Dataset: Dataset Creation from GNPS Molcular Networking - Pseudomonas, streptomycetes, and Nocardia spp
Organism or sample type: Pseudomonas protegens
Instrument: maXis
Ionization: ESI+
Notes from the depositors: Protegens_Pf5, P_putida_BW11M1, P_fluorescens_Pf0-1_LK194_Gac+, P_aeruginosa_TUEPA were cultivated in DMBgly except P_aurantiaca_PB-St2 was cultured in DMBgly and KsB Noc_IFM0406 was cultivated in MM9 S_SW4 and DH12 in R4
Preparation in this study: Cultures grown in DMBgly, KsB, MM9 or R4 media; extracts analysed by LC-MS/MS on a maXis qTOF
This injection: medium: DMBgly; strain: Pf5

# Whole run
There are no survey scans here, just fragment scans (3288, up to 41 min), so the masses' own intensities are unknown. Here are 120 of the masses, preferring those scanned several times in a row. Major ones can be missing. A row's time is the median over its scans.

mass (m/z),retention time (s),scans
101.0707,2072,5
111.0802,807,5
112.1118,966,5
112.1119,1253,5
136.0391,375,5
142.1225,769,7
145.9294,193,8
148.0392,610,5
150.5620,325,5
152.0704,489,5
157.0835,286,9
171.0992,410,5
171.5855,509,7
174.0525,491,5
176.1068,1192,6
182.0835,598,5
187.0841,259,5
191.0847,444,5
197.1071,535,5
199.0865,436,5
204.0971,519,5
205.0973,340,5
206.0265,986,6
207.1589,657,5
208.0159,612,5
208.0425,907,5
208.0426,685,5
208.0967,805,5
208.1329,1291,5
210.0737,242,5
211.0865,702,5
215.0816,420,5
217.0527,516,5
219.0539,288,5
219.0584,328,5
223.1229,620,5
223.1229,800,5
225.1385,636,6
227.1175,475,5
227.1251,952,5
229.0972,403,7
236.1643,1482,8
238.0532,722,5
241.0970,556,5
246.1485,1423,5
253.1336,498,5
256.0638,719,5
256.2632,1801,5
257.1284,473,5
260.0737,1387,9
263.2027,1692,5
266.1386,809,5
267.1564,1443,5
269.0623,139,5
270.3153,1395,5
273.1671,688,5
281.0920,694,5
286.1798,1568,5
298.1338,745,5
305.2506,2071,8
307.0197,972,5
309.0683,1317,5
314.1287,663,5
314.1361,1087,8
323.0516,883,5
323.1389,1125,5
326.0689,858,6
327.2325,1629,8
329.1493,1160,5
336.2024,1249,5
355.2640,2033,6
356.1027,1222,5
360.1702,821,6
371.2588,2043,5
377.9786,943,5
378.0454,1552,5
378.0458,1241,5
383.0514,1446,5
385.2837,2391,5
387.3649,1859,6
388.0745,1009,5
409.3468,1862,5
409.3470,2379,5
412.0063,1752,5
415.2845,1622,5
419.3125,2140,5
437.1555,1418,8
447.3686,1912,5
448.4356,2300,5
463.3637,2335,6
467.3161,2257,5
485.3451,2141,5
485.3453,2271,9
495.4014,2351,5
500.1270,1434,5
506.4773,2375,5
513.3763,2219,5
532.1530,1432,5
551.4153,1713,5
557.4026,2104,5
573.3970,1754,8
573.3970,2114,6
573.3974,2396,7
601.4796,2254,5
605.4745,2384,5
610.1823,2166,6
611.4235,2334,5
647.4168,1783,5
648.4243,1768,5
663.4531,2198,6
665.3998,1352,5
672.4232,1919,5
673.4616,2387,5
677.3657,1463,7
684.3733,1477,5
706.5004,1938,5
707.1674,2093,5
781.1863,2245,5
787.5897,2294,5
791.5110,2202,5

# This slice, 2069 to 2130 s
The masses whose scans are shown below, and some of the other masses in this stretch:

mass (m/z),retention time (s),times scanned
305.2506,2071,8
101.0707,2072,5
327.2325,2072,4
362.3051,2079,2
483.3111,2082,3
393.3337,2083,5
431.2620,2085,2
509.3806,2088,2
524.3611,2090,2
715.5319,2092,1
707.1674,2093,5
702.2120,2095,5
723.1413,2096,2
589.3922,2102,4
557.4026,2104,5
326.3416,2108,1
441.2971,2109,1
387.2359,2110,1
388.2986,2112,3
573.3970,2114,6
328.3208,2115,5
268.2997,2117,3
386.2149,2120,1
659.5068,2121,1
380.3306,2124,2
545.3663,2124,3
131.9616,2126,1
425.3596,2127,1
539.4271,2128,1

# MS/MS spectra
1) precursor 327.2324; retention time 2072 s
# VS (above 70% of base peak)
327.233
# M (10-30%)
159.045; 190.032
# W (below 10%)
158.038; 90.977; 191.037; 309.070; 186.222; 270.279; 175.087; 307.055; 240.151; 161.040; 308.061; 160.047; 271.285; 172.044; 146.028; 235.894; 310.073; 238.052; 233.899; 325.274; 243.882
Ion formula probably C17H36NaO2S+. This ion alone may not settle the call. Confidence 0.72.
Peak formulas, by exact mass: 327.233 C17H36NaO2S+ precursor; 159.045 C5H12NaO2S+

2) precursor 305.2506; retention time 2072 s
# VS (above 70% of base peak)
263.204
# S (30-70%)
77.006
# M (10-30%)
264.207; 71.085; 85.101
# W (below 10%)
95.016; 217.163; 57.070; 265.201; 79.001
Ion C17H37O2S+, likely [M+H]+ of C17H36O2S; structure open. Confidence 0.73.
Peak formulas, by exact mass: 263.204 C14H31O2S+ loss of C3H6; 95.016 C2H7O2S+; 85.101 C6H13+; 77.006 C2H5OS+; 71.085 C5H11+
Ranked candidates for C17H36O2S [M+H]+: CCCCCCCCCCCCS(=O)CCOC(C)C (in silico): 0.16; other: 0.84

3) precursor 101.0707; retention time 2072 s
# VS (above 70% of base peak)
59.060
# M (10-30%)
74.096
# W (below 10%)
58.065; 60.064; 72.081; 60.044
Ion C4H9N2O+, likely [M+H]+ of C4H8N2O; structure open. Confidence 0.90.
Peak formulas, by exact mass: 59.060 C2H7N2+ loss of C2H2O; 58.065 C3H8N+ loss of HNCO
Ranked candidates for C4H8N2O [M+H]+: CC(=O)N(C)C=N (in silico): 0.20; other: 0.80

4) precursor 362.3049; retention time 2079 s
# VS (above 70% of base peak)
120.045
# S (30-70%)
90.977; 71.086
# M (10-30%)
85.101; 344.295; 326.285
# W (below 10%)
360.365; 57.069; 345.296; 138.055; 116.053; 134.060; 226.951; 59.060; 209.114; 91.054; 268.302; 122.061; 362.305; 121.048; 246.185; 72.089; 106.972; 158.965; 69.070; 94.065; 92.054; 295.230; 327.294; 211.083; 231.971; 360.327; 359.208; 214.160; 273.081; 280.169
The ion is C23H40NO2+. Confidence 1.00.
Peak formulas, by exact mass: 362.305 C23H40NO2+ precursor; 344.295 C23H38NO+ loss of H2O; 326.285 C23H36N+ loss of 2 H2O; 138.055 C7H8NO2+; 134.060 C8H8NO+; 122.061 C7H8NO+; 120.045 C7H6NO+; 91.054 C7H7+; 85.101 C6H13+; 71.086 C5H11+

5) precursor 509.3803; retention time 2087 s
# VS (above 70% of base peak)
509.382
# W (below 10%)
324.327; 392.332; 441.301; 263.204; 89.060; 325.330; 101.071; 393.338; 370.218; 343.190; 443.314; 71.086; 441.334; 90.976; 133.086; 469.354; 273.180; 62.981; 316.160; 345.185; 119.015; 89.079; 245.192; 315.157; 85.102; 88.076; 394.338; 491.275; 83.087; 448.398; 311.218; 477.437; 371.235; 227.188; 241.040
Small ions: 133.086 C6H13O3+, 101.071 C4H9N2O+, 89.060 C4H9O2+, 88.076 C4H10NO+, 85.102 C6H13+. Often a marker: 89.060 (polyethylene glycol unit); isomers are possible.

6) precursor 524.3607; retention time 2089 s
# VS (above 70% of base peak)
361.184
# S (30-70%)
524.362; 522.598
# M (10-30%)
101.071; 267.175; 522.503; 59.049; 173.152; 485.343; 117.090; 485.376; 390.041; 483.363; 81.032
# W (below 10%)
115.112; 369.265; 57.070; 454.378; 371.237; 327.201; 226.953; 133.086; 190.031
Small ions: 133.086 C6H13O3+, 115.112 C7H15O+, 101.071 C4H9N2O+, 59.049 C3H7O+, 57.070 C4H9+.

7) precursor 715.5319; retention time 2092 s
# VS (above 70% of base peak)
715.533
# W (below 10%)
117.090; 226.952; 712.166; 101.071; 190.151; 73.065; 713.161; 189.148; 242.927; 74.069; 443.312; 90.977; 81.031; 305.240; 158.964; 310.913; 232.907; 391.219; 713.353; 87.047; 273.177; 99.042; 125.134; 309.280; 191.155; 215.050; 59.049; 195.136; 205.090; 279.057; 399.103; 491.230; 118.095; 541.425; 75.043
Small ions: 101.071 C4H9N2O+, 73.065 C4H9O+, 59.049 C3H7O+.

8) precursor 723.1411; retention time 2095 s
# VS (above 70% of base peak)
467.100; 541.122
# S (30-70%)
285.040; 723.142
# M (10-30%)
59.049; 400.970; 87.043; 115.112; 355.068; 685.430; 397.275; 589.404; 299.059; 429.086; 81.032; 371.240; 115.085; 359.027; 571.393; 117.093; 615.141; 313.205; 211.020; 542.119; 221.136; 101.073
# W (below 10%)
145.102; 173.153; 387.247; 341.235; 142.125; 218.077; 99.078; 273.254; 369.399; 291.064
Small ions: 145.102 C11H13+, 115.112 C7H15O+, 59.049 C3H7O+.

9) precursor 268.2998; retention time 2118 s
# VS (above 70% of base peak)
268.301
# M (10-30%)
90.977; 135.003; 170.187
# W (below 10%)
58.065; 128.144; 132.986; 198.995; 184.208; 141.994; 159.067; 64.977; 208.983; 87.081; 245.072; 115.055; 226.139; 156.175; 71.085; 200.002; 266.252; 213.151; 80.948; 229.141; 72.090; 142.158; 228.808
Ion formula probably C18H38N+.

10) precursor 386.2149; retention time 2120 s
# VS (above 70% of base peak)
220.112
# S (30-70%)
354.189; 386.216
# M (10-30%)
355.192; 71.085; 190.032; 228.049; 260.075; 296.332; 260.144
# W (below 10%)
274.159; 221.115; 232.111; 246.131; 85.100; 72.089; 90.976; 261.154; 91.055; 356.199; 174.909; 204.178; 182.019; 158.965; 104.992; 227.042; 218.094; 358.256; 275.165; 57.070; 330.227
Formula candidates: C23H32NO2S+, score 0.09. Neutral losses: CH4O to 354.189. Small ions: 71.085 C5H11+.

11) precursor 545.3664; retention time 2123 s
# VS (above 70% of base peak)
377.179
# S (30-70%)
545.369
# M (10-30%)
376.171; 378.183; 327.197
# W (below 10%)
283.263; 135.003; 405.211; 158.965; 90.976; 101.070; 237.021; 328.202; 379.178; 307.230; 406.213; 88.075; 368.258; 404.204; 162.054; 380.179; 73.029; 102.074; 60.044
Ion formula probably C28H58NaO4S2+. Confidence 0.68.
Peak formulas, by exact mass: 545.369 C28H58NaO4S2+ precursor; 405.211 C18H38NaO4S2+; 377.179 C16H34NaO4S2+; 327.197 C16H32NaO3S+; 283.263 C18H35O2+

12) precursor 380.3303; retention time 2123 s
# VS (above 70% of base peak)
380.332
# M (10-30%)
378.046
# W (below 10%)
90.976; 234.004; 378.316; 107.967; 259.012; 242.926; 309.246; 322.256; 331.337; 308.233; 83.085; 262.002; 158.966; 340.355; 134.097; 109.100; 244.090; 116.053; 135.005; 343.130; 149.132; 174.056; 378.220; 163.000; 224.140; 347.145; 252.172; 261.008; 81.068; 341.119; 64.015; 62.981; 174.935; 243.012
Small ions: 134.097 C9H12N+, 83.085 C6H11+.

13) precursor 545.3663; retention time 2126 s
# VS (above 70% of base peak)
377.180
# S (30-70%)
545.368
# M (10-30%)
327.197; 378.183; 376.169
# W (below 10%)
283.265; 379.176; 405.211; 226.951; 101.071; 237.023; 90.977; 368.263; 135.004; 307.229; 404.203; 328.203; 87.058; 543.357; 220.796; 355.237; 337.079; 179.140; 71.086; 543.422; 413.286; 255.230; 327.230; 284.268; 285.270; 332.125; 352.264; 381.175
Ion formula probably C28H58NaO4S2+. Confidence 0.68.
Peak formulas, by exact mass: 545.368 C28H58NaO4S2+ precursor; 405.211 C18H38NaO4S2+; 377.180 C16H34NaO4S2+; 327.197 C16H32NaO3S+; 283.265 C18H35O2+; 237.023 C6H14NaO4S2+

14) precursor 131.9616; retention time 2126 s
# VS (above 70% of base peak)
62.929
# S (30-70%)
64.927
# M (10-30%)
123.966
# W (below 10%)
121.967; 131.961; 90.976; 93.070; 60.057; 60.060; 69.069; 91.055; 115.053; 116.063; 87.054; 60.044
Reads as inorganic or metal-containing ion. Confidence 0.80.

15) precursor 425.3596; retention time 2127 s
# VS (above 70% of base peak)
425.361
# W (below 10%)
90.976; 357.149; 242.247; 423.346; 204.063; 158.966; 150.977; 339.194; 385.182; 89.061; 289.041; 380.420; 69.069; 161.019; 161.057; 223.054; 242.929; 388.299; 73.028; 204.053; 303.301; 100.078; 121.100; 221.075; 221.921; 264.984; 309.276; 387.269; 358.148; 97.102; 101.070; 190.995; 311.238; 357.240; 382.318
Small ions: 97.102 C7H13+, 73.028 C3H5O2+.

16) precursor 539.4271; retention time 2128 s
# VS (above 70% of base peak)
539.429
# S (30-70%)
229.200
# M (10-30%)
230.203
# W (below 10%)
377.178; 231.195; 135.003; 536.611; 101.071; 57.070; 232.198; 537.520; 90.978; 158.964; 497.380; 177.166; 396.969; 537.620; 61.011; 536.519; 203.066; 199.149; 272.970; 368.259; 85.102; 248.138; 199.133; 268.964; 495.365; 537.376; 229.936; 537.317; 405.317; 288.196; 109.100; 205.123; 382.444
Small ions: 101.071 C4H9N2O+, 85.102 C6H13+, 57.070 C4H9+.

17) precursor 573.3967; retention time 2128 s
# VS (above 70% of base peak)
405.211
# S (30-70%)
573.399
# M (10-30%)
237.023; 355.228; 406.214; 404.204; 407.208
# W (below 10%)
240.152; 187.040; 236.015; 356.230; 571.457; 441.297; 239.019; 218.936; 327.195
Ion formula probably C30H62NaO4S2+. Confidence 0.63.
Peak formulas, by exact mass: 573.399 C30H62NaO4S2+ precursor; 405.211 C18H38NaO4S2+; 355.228 C18H36NaO3S+; 187.040 C6H12NaO3S+

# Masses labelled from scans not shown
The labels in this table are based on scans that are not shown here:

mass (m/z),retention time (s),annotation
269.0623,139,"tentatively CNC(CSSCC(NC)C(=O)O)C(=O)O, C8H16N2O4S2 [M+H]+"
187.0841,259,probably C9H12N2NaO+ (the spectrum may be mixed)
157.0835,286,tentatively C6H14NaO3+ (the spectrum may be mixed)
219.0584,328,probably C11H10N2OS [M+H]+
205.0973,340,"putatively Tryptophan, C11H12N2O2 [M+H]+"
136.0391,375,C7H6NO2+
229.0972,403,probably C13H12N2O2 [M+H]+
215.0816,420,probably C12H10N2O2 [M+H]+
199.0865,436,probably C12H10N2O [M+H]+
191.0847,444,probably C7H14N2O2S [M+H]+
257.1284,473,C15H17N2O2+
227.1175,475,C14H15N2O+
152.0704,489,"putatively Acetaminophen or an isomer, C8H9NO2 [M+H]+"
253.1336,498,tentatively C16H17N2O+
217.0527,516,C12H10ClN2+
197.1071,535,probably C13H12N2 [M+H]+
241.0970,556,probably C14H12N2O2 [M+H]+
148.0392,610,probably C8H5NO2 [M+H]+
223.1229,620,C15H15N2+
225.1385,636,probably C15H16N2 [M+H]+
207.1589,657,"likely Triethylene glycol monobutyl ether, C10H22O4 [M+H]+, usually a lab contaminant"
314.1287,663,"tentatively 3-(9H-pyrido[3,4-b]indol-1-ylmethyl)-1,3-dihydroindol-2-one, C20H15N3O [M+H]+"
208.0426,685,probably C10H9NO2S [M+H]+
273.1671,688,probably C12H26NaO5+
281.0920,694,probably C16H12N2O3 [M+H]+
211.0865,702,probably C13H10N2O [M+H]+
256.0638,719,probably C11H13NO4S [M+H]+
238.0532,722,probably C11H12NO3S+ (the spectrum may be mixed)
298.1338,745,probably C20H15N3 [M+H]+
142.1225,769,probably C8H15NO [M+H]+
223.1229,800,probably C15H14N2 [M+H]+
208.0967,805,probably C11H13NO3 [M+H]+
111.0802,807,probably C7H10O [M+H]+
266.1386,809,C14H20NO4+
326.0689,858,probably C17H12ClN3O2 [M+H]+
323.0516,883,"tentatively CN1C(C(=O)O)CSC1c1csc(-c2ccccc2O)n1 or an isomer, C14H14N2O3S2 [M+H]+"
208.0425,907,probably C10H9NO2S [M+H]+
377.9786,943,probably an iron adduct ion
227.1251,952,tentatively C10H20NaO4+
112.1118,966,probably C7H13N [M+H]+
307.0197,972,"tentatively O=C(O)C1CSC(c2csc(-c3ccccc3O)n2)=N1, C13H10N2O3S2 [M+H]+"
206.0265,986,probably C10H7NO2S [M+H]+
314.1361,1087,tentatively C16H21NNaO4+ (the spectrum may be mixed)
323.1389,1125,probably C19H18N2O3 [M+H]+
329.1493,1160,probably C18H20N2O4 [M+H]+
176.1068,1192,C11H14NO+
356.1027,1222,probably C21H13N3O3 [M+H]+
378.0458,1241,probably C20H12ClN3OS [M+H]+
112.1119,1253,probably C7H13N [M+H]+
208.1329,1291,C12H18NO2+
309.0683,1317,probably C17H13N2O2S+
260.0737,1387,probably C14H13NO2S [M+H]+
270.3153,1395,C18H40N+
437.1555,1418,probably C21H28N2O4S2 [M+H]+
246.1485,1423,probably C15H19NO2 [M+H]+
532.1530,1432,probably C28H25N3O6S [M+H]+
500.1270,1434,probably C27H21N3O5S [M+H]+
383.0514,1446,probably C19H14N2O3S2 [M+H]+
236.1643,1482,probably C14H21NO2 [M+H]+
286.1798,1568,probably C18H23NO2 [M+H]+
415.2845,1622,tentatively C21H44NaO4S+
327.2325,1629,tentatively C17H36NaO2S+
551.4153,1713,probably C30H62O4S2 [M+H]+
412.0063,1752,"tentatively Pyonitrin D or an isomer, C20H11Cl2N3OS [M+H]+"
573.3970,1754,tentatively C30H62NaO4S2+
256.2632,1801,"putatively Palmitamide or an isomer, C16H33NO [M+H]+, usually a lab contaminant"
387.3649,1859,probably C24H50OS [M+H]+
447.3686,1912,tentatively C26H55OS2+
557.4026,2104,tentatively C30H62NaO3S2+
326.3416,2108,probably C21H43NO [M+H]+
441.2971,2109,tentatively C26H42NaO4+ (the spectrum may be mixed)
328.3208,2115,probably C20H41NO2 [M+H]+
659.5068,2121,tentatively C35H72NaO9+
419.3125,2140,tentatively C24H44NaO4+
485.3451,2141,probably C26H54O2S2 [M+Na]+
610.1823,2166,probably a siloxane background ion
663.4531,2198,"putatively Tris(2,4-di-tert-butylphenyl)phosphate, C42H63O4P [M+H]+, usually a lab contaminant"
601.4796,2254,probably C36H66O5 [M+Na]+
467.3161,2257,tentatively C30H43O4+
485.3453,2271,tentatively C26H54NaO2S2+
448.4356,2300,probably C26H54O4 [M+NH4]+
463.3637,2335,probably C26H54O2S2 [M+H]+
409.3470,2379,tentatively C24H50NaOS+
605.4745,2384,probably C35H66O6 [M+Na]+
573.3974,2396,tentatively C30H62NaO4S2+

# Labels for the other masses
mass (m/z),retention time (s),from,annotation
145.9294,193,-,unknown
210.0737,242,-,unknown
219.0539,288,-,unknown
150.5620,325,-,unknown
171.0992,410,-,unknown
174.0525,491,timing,probably [M+Na]+ of the molecule that gives 152.0704 (putatively Acetaminophen or an isomer)
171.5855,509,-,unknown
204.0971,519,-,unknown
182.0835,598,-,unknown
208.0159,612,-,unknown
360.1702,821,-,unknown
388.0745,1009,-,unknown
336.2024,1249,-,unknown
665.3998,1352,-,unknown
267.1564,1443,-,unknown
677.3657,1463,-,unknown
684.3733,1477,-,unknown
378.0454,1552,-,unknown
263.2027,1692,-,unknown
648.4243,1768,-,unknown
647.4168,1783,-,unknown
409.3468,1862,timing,probably [M+Na]+ of the molecule that gives 387.3649 (C24H50OS)
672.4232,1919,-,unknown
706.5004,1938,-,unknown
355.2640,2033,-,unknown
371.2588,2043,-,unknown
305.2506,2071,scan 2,probably C17H36O2S [M+H]+
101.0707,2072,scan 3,probably C4H8N2O [M+H]+
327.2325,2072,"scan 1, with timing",probably [M+Na]+ of the molecule that gives 305.2506 (C17H36O2S)
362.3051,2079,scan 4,C23H40NO2+
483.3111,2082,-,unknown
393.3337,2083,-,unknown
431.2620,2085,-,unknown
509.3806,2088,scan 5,unknown
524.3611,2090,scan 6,unknown
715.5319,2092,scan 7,unknown
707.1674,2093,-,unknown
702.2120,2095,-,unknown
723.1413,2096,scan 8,unknown
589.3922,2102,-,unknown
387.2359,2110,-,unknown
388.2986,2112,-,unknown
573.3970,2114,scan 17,tentatively C30H62NaO4S2+
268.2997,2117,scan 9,tentatively C18H38N+
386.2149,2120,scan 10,unknown
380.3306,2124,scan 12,unknown
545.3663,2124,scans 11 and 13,tentatively C28H58NaO4S2+
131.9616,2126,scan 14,probably an inorganic or metal-containing ion
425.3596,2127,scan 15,unknown
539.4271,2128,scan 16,unknown
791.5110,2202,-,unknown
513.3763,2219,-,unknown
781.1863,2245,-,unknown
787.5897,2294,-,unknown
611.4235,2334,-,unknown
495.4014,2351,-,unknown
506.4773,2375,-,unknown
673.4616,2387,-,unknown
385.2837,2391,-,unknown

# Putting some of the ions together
- At 489 s, 2 masses probably come from one molecule, putatively Acetaminophen or an isomer (C8H9NO2): 152.0704 [M+H]+ and 174.0525 [M+Na]+.
- At 1859 s, 2 masses probably come from one molecule, C24H50OS: 387.3649 [M+H]+ and 409.3468 [M+Na]+.
- At 2071 s, 2 masses probably come from one molecule, C17H36O2S: 305.2506 [M+H]+ and 327.2325 [M+Na]+.